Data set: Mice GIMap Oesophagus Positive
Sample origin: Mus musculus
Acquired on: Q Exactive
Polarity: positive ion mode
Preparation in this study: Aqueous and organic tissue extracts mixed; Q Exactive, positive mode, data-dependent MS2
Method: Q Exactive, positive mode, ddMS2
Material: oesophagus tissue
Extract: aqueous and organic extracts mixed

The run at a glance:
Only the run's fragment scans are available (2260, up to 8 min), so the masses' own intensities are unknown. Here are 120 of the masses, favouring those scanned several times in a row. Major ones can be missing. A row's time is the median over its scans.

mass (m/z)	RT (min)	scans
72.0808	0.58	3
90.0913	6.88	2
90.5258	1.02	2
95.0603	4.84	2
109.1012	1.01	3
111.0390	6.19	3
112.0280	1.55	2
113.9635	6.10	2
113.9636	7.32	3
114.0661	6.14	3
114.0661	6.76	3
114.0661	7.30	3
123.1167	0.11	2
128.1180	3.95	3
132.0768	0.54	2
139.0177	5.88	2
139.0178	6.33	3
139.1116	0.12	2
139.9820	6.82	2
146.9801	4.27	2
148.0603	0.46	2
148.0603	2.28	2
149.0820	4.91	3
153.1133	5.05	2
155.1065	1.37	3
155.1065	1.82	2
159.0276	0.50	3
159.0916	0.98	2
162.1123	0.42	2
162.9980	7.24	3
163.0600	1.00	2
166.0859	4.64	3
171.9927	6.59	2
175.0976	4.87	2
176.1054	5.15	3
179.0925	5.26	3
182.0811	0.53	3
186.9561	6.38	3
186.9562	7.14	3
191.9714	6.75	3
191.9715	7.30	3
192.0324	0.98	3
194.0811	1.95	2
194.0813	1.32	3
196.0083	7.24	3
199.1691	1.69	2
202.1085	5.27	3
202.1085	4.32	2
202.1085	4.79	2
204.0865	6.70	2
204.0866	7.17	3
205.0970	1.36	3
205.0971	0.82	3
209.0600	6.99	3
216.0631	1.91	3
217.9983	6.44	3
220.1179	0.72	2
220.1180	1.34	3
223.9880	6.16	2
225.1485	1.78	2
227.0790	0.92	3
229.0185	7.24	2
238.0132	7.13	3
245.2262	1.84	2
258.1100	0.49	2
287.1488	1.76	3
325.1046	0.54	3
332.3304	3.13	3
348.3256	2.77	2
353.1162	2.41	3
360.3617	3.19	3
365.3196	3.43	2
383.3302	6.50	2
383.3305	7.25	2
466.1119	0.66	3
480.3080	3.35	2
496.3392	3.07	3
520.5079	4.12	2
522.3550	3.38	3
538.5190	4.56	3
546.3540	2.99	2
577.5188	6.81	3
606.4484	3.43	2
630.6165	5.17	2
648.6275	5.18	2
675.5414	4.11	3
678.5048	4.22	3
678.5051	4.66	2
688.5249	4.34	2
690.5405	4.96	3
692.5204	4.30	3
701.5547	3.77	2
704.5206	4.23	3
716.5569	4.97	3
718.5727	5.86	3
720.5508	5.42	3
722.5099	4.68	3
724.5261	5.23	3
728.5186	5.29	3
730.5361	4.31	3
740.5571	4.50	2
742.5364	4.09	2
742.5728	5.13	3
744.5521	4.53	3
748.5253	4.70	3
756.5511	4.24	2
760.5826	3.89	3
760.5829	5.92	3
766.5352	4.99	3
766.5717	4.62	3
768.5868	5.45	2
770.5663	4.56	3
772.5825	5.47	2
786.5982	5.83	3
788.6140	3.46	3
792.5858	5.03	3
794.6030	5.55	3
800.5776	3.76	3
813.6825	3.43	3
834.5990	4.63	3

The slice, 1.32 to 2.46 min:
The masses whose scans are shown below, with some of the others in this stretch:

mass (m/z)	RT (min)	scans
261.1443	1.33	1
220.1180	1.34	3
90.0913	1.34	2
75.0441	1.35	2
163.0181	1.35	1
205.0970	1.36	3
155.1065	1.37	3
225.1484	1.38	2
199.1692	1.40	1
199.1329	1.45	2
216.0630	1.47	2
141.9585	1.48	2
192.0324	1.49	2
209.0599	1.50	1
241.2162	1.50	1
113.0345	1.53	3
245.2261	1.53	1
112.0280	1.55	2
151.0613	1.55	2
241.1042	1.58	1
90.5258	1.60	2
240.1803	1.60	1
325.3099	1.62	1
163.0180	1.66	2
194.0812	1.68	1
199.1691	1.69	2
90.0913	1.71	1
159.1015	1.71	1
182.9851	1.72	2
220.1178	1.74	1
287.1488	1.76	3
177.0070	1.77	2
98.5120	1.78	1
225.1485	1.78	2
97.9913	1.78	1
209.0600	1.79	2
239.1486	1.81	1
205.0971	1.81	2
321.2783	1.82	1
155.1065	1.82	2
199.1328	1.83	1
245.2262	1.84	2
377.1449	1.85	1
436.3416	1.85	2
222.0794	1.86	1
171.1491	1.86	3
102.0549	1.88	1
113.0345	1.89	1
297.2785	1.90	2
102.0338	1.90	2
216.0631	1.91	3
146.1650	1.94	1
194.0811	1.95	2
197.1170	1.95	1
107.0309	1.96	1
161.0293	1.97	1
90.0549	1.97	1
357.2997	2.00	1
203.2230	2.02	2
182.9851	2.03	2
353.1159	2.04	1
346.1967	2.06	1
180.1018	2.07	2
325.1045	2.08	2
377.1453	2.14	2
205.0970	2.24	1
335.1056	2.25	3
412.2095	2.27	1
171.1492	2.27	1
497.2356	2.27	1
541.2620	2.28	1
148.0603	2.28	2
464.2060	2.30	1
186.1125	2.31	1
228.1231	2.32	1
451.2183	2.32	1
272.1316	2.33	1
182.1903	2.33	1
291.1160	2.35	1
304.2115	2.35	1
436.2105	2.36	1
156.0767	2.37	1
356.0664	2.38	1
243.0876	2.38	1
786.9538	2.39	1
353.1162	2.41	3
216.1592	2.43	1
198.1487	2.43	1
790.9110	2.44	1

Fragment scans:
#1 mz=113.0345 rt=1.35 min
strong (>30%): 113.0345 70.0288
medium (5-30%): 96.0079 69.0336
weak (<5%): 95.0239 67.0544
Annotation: Ion formula C4H5N2O2+; adduct and structure open. Confidence 1.00.
Fragment ions: 70.0288: C3H4NO+ | 95.0239: C4H3N2O+ | 96.0079: C4H2NO2+ | 113.0345: C4H5N2O2+ precursor

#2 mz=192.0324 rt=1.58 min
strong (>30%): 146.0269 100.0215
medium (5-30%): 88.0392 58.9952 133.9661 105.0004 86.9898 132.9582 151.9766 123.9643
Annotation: C6H10NO4S+; most likely C6H9NO4S as [M+H]+. No structure assigned. Confidence 0.97. Likely class: Carboxylic acids and derivatives.
Fragment ions: 58.9952: C2H3S+ | 86.9898: C3H3OS+ | 88.0392: C3H6NO2+ | 100.0215: C4H6NS+ | 105.0004: C3H5O2S+ | 132.9582: C3HO4S+ | 146.0269: C5H8NO2S+
Possible structures for C6H9NO4S [M+H]+ (probability): 2-methyl-1,3-thiazolidine-2,4-dicarboxylic acid, CC1(C(=O)O)NC(C(=O)O)CS1, p=0.46 | 2-(carboxymethyl)-1,3-thiazolidine-4-carboxylic acid, O=C(O)CC1NC(C(=O)O)CS1, p=0.09 | thiomorpholine-3,5-dicarboxylic acid, O=C(O)C1CSCC(C(=O)O)N1, p=0.06 | 2-methyl-1,3-thiazolidine-2,5-dicarboxylic acid, CC1(C(=O)O)NCC(C(=O)O)S1, p=0.05 | something else, p=0.34

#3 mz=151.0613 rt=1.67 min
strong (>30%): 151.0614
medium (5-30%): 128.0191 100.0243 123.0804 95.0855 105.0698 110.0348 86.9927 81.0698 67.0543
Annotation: Ion formula C6H7N4O+; adduct and structure open.

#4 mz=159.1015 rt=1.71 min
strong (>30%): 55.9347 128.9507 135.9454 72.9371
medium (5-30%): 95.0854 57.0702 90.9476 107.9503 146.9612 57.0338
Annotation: Best ion formula, uncertain: C8H15O3+. Much of the strong signal is not assigned to this ion.

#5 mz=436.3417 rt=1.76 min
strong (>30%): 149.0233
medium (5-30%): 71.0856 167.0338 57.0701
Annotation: C26H46NO4+; most likely C26H42O4 as [M+NH4]+. No structure assigned. Confidence 0.93. Likely class: Benzene and substituted derivatives.
Fragment ions: 57.0701: C4H9+ | 71.0856: C5H11+ | 149.0233: C8H5O3+ | 167.0338: C8H7O4+
Possible structures for C26H42O4 [M+NH4]+ (probability): Dinonyl phthalate, CCCCCCCCCOC(=O)c1ccccc1C(=O)OCCCCCCCCC, p=0.11 | Octyl decyl phthalate, CCCCCCCCCCOC(=O)c1ccccc1C(=O)OCCCCCCCC, p=0.05 | 1-O-heptyl 2-O-undecyl benzene-1,2-dicarboxylate, CCCCCCCCCCCOC(=O)c1ccccc1C(=O)OCCCCCCC, p=0.04 | bis(2-ethylheptyl) benzene-1,2-dicarboxylate, CCCCCC(CC)COC(=O)c1ccccc1C(=O)OCC(CC)CCCCC, p=0.03 | something else, p=0.77

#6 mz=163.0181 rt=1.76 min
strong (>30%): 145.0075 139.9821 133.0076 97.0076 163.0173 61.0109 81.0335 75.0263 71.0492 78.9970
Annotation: Best ion formula, uncertain: C12H3O+. May be an in-source fragment. Much of the strong signal is not assigned to this ion.

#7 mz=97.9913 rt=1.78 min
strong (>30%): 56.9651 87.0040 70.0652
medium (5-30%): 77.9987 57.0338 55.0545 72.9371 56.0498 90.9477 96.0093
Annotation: Reads as magnesium adduct ion (MgC2H4NS+). Confidence 0.91.

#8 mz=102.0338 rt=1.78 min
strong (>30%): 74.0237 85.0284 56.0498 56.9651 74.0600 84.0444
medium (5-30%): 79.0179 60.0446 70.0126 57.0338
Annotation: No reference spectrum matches. Formula: undetermined.

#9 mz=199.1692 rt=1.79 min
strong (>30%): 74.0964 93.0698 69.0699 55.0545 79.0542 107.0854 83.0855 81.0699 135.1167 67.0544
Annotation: C12H23O2+; most likely C12H22O2 as [M+H]+. No structure assigned. Confidence 0.85.
Fragment ions: 55.0545: C4H7+ | 67.0544: C5H7+ | 69.0699: C5H9+ | 79.0542: C6H7+ | 81.0699: C6H9+ | 83.0855: C6H11+ | 93.0698: C7H9+ | 107.0854: C8H11+ | 135.1167: C10H15+

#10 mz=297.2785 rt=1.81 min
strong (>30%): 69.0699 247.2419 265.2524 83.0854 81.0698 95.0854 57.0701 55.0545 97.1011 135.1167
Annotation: A weak lead: FA 18:1 methyl ester, C19H36O2, [M+H]+. Confidence 0.65.
Fragment ions: 55.0545: C4H7+ | 57.0701: C4H9+ | 69.0699: C5H9+ | 81.0698: C6H9+ | 83.0854: C6H11+ | 95.0854: C7H11+ | 97.1011: C7H13+ | 135.1167: C10H15+ | 247.2419: C18H31+ | 265.2524: C18H33O+

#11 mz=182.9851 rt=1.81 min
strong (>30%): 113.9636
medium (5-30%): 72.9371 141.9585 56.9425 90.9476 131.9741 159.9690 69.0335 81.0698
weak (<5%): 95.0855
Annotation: Likely inorganic or metal-containing ion. Confidence 0.80.

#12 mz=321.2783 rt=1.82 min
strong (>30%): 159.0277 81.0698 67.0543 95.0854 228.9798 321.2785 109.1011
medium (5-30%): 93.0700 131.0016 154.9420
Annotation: Ion formula C21H37O2+; adduct and structure open. Confidence 0.99.
Fragment ions: 67.0543: C5H7+ | 81.0698: C6H9+ | 93.0700: C7H9+ | 95.0854: C7H11+ | 109.1011: C8H13+ | 321.2785: C21H37O2+ precursor
Possible structures for C21H36O2 [M+H]+ (probability): pregnanediol, CC(O)C1CCC2C3CCC4CC(O)CCC4(C)C3CCC12C, p=0.12 | something else, p=0.88

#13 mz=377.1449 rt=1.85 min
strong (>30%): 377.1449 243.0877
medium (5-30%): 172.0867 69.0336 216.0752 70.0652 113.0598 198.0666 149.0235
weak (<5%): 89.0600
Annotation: [M+H]+ of C17H20N4O6, probably Riboflavin, Cc1cc2nc3c(=O)[nH]c(=O)nc-3n(CC(O)C(O)C(O)CO)c2cc1C. Confidence 0.87. Likely class: Pteridines and derivatives.
Fragment ions: 69.0336: C4H5O+ | 70.0652: C4H8N+ | 89.0600: C4H9O2+ | 113.0598: C6H9O2+ | 149.0235: C8H5O3+ | 172.0867: C10H10N3+ | 198.0666: C11H8N3O+ | 243.0877: C12H11N4O2+ (*n1c2nc(=O)[nH]c(=O)c-2nc2cc(C)c(C)cc21) | 377.1449: C17H21N4O6+ precursor
Possible structures for C17H20N4O6 [M+H]+ (probability): Riboflavin, Cc1cc2nc3c(=O)[nH]c(=O)nc-3n(CC(O)C(O)C(O)CO)c2cc1C, p=0.87 | something else, p=0.13

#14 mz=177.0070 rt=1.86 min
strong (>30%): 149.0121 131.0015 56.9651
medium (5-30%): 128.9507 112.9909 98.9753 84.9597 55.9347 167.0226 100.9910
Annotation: Likely inorganic or metal-containing ion. Confidence 0.80.

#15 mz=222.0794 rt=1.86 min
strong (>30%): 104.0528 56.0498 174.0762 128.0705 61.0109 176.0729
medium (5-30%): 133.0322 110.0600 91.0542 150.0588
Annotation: [M+H]+ of C8H15NO4S, probably N-lactoyl-Methionine, CSCCC(NC(=O)C(C)O)C(=O)O. Confidence 0.74.
Fragment ions: 56.0498: C3H6N+ | 61.0109: C2H5S+ | 91.0542: C7H7+ | 104.0528: C4H10NS+ | 110.0600: C6H8NO+ | 128.0705: C6H10NO2+ | 133.0322: C5H9O2S+ (*C(CCSC)C(=O)O) | 150.0588: C5H12NO2S+ (*NC(CCSC)C(=O)O) | 174.0762: C7H12NO4+ | 176.0729: C7H14NO2S+
Possible structures for C8H15NO4S [M+H]+ (probability): N-lactoyl-Methionine, CSCCC(NC(=O)C(C)O)C(=O)O, p=0.74 | something else, p=0.26

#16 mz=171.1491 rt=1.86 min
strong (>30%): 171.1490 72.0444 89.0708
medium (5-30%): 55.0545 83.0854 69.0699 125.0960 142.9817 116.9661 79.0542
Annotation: C9H19N2O+; most likely C9H18N2O as [M+H]+. No structure assigned. Confidence 0.88.
Fragment ions: 55.0545: C4H7+ | 69.0699: C5H9+ | 72.0444: C3H6NO+ | 79.0542: C6H7+ | 83.0854: C6H11+ | 89.0708: C3H9N2O+ | 125.0960: C8H13O+ | 171.1490: C9H19N2O+ precursor
Possible structures for C9H18N2O [M+H]+ (probability): 3-Cyclohexyl-1,1-dimethylurea, CN(C)C(=O)NC1CCCCC1, p=0.31 | something else, p=0.69

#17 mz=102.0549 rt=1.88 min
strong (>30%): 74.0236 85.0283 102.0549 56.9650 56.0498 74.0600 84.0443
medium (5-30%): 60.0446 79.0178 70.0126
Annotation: C4H8NO2+; most likely C4H7NO2 as [M+H]+. No structure assigned. Confidence 0.94.
Fragment ions: 56.0498: C3H6N+ | 60.0446: C2H6NO+ | 74.0236: C2H4NO2+ | 74.0600: C3H8NO+ | 84.0443: C4H6NO+ | 85.0283: C4H5O2+ | 102.0549: C4H8NO2+ precursor
Possible structures (probability): Homoserine lactone, NC1CCOC1=O as [M+H]+, p=0.26 | Homoserine, NC(CCO)C(=O)O as [M+H-H2O]+, p=0.06 | 5,6-dihydro-4H-1,3-oxazin-4-ol, OC1CCOC=N1 as [M+H]+, p=0.03 | something else, p=0.65

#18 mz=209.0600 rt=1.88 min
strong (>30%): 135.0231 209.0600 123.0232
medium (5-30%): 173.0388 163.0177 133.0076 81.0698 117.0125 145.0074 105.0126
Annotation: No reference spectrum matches. Ranked ion formulas (unconfirmed): C14H9O2+, score 0.76. Losses from the precursor: 2 H2O to 173.0388, C2H6O to 163.0177.

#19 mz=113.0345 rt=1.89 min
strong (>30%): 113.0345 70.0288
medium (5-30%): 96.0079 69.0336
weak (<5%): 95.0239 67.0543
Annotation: Ion formula C4H5N2O2+; adduct and structure open. Confidence 1.00. Likely class: Diazines.
Fragment ions: 70.0288: C3H4NO+ | 95.0239: C4H3N2O+ | 96.0079: C4H2NO2+ | 113.0345: C4H5N2O2+ precursor

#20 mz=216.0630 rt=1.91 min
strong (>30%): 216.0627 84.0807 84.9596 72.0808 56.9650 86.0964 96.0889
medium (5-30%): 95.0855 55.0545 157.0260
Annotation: Ion formula C10H11NNaO3+; adduct and structure open. Another ion of the same compound would help confirm this.

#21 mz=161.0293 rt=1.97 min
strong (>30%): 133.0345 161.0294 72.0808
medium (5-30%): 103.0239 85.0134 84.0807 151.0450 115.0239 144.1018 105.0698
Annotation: Reads as magnesium adduct ion (MgC4H9O5+). Confidence 0.59.

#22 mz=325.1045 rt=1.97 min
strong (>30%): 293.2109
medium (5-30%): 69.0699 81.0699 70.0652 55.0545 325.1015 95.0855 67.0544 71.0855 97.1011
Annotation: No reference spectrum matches. Formula: undetermined. Small ions: 97.1011 C7H13+, 95.0855 C7H11+, 81.0699 C6H9+, 71.0855 C5H11+, 70.0652 C4H8N+, 69.0699 C5H9+, 67.0544 C5H7+, 55.0545 C4H7+. Often a marker: 70.0652 (proline immonium); isomers are possible.

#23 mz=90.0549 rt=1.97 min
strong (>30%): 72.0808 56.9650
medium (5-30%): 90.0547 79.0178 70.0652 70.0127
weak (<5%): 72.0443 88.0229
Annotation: Ion formula C3H8NO2+; adduct and structure open. Much of the strong signal is not assigned to this ion.

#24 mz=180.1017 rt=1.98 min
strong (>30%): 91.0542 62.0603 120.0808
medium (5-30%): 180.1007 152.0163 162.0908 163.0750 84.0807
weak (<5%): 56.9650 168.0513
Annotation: C10H14NO2+; most likely C10H13NO2 as [M+H]+. No structure assigned. Confidence 0.97. Likely class: Benzene and substituted derivatives.
Fragment ions: 62.0603: C2H8NO+ | 84.0807: C5H10N+ | 91.0542: C7H7+ | 120.0808: C8H10N+ | 162.0908: C10H12NO+ | 163.0750: C10H11O2+ | 180.1007: C10H14NO2+ precursor
Possible structures for C10H13NO2 [M+H]+ (probability): 2-aminoethyl 2-phenylacetate, NCCOC(=O)Cc1ccccc1, p=0.43 | N-(2-hydroxyethyl)-2-phenylacetamide, O=C(Cc1ccccc1)NCCO, p=0.05 | something else, p=0.52

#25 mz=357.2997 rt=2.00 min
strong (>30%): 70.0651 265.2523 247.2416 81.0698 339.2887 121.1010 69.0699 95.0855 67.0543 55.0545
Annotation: Level 4: C21H40O4 | [M+H]+.
Fragment ions: 55.0545: C4H7+ | 67.0543: C5H7+ | 69.0699: C5H9+ | 81.0698: C6H9+ | 95.0855: C7H11+ | 121.1010: C9H13+ | 247.2416: C18H31+ | 265.2523: C18H33O+ | 339.2887: C21H39O3+

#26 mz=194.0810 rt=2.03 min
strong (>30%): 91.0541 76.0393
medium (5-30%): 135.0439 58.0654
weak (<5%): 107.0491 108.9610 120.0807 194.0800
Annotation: Best structure, with high confidence: Phenylacetylglycine, O=C(O)CNC(=O)Cc1ccccc1 (C10H11NO3, [M+H]+). Confidence 0.93.
Fragment ions: 58.0654: C3H8N+ | 76.0393: C2H6NO2+ | 91.0541: C7H7+ benzyl/tropylium | 107.0491: C7H7O+ | 135.0439: C8H7O2+ | 194.0800: C10H12NO3+ precursor
Possible structures for C10H11NO3 [M+H]+ (probability): Phenylacetylglycine, O=C(O)CNC(=O)Cc1ccccc1, p=0.93 | something else, p=0.07

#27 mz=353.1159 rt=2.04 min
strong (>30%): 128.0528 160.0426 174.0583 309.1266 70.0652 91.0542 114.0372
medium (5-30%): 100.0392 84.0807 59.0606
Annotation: [M+H]+ of C16H20N2O5S; best candidate, uncertain: Benzylpenicilloic acid, CC1(C)SC(C(NC(=O)Cc2ccccc2)C(=O)O)NC1C(=O)O. Confidence 0.68. Likely class: Carboxylic acids and derivatives.
Fragment ions: 59.0606: C2H7N2+ | 70.0652: C4H8N+ | 84.0807: C5H10N+ | 91.0542: C7H7+ | 100.0392: C4H6NO2+ | 114.0372: C5H8NS+ | 128.0528: C6H10NS+ | 160.0426: C6H10NO2S+ | 174.0583: C7H12NO2S+ | 309.1266: C15H21N2O3S+
Possible structures for C16H20N2O5S [M+H]+ (probability): Benzylpenicilloic acid, CC1(C)SC(C(NC(=O)Cc2ccccc2)C(=O)O)NC1C(=O)O, p=0.68 | CC1(C)C(C(=O)O)N2C(=O)C(NC(=O)Cc3ccccc3)C2[SH]1O, p=0.07 | something else, p=0.25

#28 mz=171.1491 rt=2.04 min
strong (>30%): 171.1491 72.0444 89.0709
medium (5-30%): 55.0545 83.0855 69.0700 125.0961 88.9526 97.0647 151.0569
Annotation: C9H19N2O+; most likely C9H18N2O as [M+H]+. No structure assigned. Confidence 0.87.
Fragment ions: 55.0545: C4H7+ | 69.0700: C5H9+ | 72.0444: C3H6NO+ | 83.0855: C6H11+ | 89.0709: C3H9N2O+ | 97.0647: C6H9O+ | 125.0961: C8H13O+ | 171.1491: C9H19N2O+ precursor
Possible structures for C9H18N2O [M+H]+ (probability): 3-Cyclohexyl-1,1-dimethylurea, CN(C)C(=O)NC1CCCCC1, p=0.31 | something else, p=0.69

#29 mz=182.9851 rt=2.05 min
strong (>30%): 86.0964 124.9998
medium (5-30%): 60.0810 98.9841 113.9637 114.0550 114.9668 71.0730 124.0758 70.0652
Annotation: Reads as iron adduct ion (FeC5H7N2O2+). This scan alone may not settle the call. Confidence 0.90.

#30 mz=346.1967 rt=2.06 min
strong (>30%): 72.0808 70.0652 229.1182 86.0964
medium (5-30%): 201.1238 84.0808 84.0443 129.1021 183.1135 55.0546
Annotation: C15H28N3O6+; most likely C15H27N3O6 as [M+H]+. No structure assigned. Confidence 0.93. Likely class: Polypeptides.
Fragment ions: 55.0546: C4H7+ | 70.0652: C4H8N+ | 72.0808: C4H10N+ | 84.0443: C4H6NO+ | 84.0808: C5H10N+ | 86.0964: C5H12N+ | 129.1021: C6H13N2O+ | 183.1135: C9H15N2O2+ | 201.1238: C9H17N2O3+ | 229.1182: C10H17N2O4+
Possible structures for C15H27N3O6 [M+H]+ (probability): Ile-Asp-Val, CCC(C)C(N)C(=O)NC(CC(=O)O)C(=O)NC(C(=O)O)C(C)C, p=0.48 | Leu-Asp-Val, CC(C)CC(N)C(=O)NC(CC(=O)O)C(=O)NC(C(=O)O)C(C)C, p=0.17 | something else, p=0.35

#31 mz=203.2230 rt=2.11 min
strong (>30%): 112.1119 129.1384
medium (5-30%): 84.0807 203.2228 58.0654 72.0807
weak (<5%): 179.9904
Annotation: Ion formula C10H27N4+; adduct and structure open. Confidence 1.00. Likely class: Organonitrogen compounds.
Fragment ions: 58.0654: C3H8N+ | 72.0807: C4H10N+ | 84.0807: C5H10N+ | 129.1384: C7H17N2+ | 203.2228: C10H27N4+ precursor

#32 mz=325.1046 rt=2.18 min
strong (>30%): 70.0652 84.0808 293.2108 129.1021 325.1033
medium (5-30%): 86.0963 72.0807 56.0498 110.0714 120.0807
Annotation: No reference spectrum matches. Formula: undetermined. Small ions: 129.1021 C6H13N2O+, 120.0807 C8H10N+, 110.0714 C5H8N3+, 86.0963 C5H12N+, 84.0808 C5H10N+, 72.0807 C4H10N+, 70.0652 C4H8N+, 56.0498 C3H6N+. Often a marker: 86.0963 (leucine or isoleucine immonium), 84.0808 (lysine or pipecolate immonium), 70.0652 (proline immonium); isomers are possible.

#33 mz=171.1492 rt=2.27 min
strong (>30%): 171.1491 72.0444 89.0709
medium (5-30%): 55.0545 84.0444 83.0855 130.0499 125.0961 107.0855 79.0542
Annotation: C9H19N2O+; most likely C9H18N2O as [M+H]+. No structure assigned. Confidence 0.89.
Fragment ions: 55.0545: C4H7+ | 72.0444: C3H6NO+ | 79.0542: C6H7+ | 83.0855: C6H11+ | 84.0444: C4H6NO+ | 89.0709: C3H9N2O+ | 107.0855: C8H11+ | 125.0961: C8H13O+ | 171.1491: C9H19N2O+ precursor
Possible structures for C9H18N2O [M+H]+ (probability): 3-Cyclohexyl-1,1-dimethylurea, CN(C)C(=O)NC1CCCCC1, p=0.14 | something else, p=0.86

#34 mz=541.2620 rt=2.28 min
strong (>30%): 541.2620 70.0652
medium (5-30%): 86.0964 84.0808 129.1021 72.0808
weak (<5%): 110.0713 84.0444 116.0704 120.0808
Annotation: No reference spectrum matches. Formula: undetermined. Small ions: 129.1021 C6H13N2O+, 120.0808 C8H10N+, 116.0704 C5H10NO2+, 110.0713 C5H8N3+, 86.0964 C5H12N+, 84.0808 C5H10N+, 84.0444 C4H6NO+, 72.0808 C4H10N+, 70.0652 C4H8N+. Often a marker: 86.0964 (leucine or isoleucine immonium), 84.0808 (lysine or pipecolate immonium), 70.0652 (proline immonium); isomers are possible.

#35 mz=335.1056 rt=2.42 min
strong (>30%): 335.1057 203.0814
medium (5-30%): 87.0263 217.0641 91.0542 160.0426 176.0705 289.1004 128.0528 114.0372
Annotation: Likely Penicillin G, CC1(C)SC2C(NC(=O)Cc3ccccc3)C(=O)N2C1C(=O)O or a close isomer (C16H18N2O4S, [M+H]+). Confidence 0.79.
Fragment ions: 87.0263: C4H7S+ | 91.0542: C7H7+ | 114.0372: C5H8NS+ | 128.0528: C6H10NS+ | 160.0426: C6H10NO2S+ | 176.0705: C10H10NO2+ | 203.0814: C11H11N2O2+ | 217.0641: C8H13N2O3S+ | 289.1004: C15H17N2O2S+ | 335.1057: C16H19N2O4S+ precursor
Possible structures for C16H18N2O4S [M+H]+ (probability): Penicillin G, CC1(C)SC2C(NC(=O)Cc3ccccc3)C(=O)N2C1C(=O)O, p=0.33 | benzylpenicillenic acid, CC(C)(S)C(NC=C1N=C(Cc2ccccc2)OC1=O)C(=O)O, p=0.21 | benzylpenillic acid, CC1(C)SC2C(C(=O)O)N=C(Cc3ccccc3)N2C1C(=O)O, p=0.10 | CC1(C)SC(C2N=C(Cc3ccccc3)OC2=O)NC1C(=O)O, p=0.06 | something else, p=0.30

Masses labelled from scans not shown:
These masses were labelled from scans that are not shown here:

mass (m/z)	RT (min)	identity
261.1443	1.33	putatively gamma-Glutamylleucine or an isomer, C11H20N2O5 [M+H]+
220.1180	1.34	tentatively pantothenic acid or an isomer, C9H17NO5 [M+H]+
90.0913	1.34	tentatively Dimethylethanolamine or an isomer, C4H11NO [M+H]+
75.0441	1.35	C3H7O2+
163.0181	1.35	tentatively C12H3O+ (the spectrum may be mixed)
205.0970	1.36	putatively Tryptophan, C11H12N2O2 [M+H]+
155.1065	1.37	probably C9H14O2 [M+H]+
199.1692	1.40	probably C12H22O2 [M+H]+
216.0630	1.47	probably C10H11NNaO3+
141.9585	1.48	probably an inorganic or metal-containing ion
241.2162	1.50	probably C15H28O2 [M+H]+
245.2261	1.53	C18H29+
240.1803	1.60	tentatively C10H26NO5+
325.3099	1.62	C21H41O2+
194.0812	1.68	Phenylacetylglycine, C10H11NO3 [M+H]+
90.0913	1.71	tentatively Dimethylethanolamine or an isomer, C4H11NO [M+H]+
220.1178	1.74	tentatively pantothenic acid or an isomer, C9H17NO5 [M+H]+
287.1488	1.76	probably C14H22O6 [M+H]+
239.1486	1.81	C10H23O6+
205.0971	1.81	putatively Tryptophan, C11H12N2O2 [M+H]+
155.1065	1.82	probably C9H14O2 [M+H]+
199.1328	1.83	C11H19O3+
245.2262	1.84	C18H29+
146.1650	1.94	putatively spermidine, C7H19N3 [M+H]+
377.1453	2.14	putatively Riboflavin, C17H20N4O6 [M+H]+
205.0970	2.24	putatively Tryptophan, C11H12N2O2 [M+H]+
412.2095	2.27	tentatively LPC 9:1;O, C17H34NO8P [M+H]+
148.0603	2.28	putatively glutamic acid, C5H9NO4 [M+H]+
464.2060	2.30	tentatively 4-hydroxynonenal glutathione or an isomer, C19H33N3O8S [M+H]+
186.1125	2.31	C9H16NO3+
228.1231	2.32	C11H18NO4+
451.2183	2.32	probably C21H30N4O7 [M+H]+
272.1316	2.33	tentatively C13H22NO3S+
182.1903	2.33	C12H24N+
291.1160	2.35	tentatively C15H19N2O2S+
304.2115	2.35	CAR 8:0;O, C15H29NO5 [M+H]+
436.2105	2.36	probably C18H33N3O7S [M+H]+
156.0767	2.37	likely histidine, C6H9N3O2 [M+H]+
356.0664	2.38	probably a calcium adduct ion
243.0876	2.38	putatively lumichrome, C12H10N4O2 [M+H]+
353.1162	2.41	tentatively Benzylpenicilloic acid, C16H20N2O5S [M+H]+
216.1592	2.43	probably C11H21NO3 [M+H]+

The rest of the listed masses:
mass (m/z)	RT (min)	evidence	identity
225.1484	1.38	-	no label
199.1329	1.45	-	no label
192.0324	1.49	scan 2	probably C6H9NO4S [M+H]+
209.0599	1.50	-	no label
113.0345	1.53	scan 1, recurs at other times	C4H5N2O2+ (perhaps background, or a peak's tail)
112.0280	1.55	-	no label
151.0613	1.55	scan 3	probably C6H7N4O+
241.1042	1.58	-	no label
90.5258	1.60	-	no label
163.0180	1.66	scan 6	tentatively C12H3O+ (the spectrum may be mixed)
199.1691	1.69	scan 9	probably C12H22O2 [M+H]+
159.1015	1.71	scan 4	tentatively C8H15O3+ (the spectrum may be mixed)
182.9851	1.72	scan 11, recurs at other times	probably an inorganic or metal-containing ion (perhaps background, or a peak's tail)
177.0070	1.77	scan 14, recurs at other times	probably an inorganic or metal-containing ion (perhaps background, or a peak's tail)
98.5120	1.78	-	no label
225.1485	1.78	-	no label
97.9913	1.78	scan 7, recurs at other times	probably a magnesium adduct ion (perhaps background, or a peak's tail)
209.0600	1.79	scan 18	no label
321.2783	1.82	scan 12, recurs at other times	C21H37O2+ (perhaps background, or a peak's tail)
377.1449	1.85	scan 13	likely Riboflavin, C17H20N4O6 [M+H]+
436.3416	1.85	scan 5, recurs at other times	probably C26H42O4 [M+NH4]+ (perhaps background, or a peak's tail)
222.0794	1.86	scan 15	likely N-lactoyl-Methionine, C8H15NO4S [M+H]+
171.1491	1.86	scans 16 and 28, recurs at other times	probably C9H18N2O [M+H]+ (perhaps background, or a peak's tail)
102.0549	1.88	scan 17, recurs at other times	probably C4H7NO2 [M+H]+ (perhaps background, or a peak's tail)
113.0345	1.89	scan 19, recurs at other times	C4H5N2O2+ (perhaps background, or a peak's tail)
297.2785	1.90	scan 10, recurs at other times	tentatively FA 18:1 methyl ester, C19H36O2 [M+H]+ (perhaps background, or a peak's tail)
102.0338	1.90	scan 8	no label
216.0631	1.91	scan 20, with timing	probably [M+Na]+ of the molecule that gives 194.0811 (Phenylacetylglycine)
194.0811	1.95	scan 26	Phenylacetylglycine, C10H11NO3 [M+H]+
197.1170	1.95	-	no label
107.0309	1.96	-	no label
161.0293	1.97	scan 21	probably a magnesium adduct ion
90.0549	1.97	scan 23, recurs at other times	probably C3H8NO2+ (the spectrum may be mixed) (perhaps background, or a peak's tail)
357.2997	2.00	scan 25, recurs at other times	probably C21H40O4 [M+H]+ (perhaps background, or a peak's tail)
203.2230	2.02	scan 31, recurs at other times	C10H27N4+ (perhaps background, or a peak's tail)
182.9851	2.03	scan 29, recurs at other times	probably an iron adduct ion (perhaps background, or a peak's tail)
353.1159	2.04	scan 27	tentatively Benzylpenicilloic acid, C16H20N2O5S [M+H]+
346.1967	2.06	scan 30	probably C15H27N3O6 [M+H]+
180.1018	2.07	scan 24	probably C10H13NO2 [M+H]+
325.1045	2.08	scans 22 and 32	no label
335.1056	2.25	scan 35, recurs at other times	likely Penicillin G or an isomer, C16H18N2O4S [M+H]+ (perhaps background, or a peak's tail)
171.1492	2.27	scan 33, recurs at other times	probably C9H18N2O [M+H]+ (perhaps background, or a peak's tail)
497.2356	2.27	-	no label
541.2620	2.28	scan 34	no label
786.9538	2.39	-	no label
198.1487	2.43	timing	probably [M+H-H2O]+ of the molecule that gives 216.1592 (C11H21NO3)
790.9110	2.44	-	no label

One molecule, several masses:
- At 1.95 min, 2 masses probably come from one molecule, Phenylacetylglycine (C10H11NO3): 194.0811 [M+H]+ and 216.0631 [M+Na]+.
- At 2.43 min, 2 masses probably come from one molecule, C11H21NO3: 216.1592 [M+H]+ and 198.1487 [M+H-H2O]+.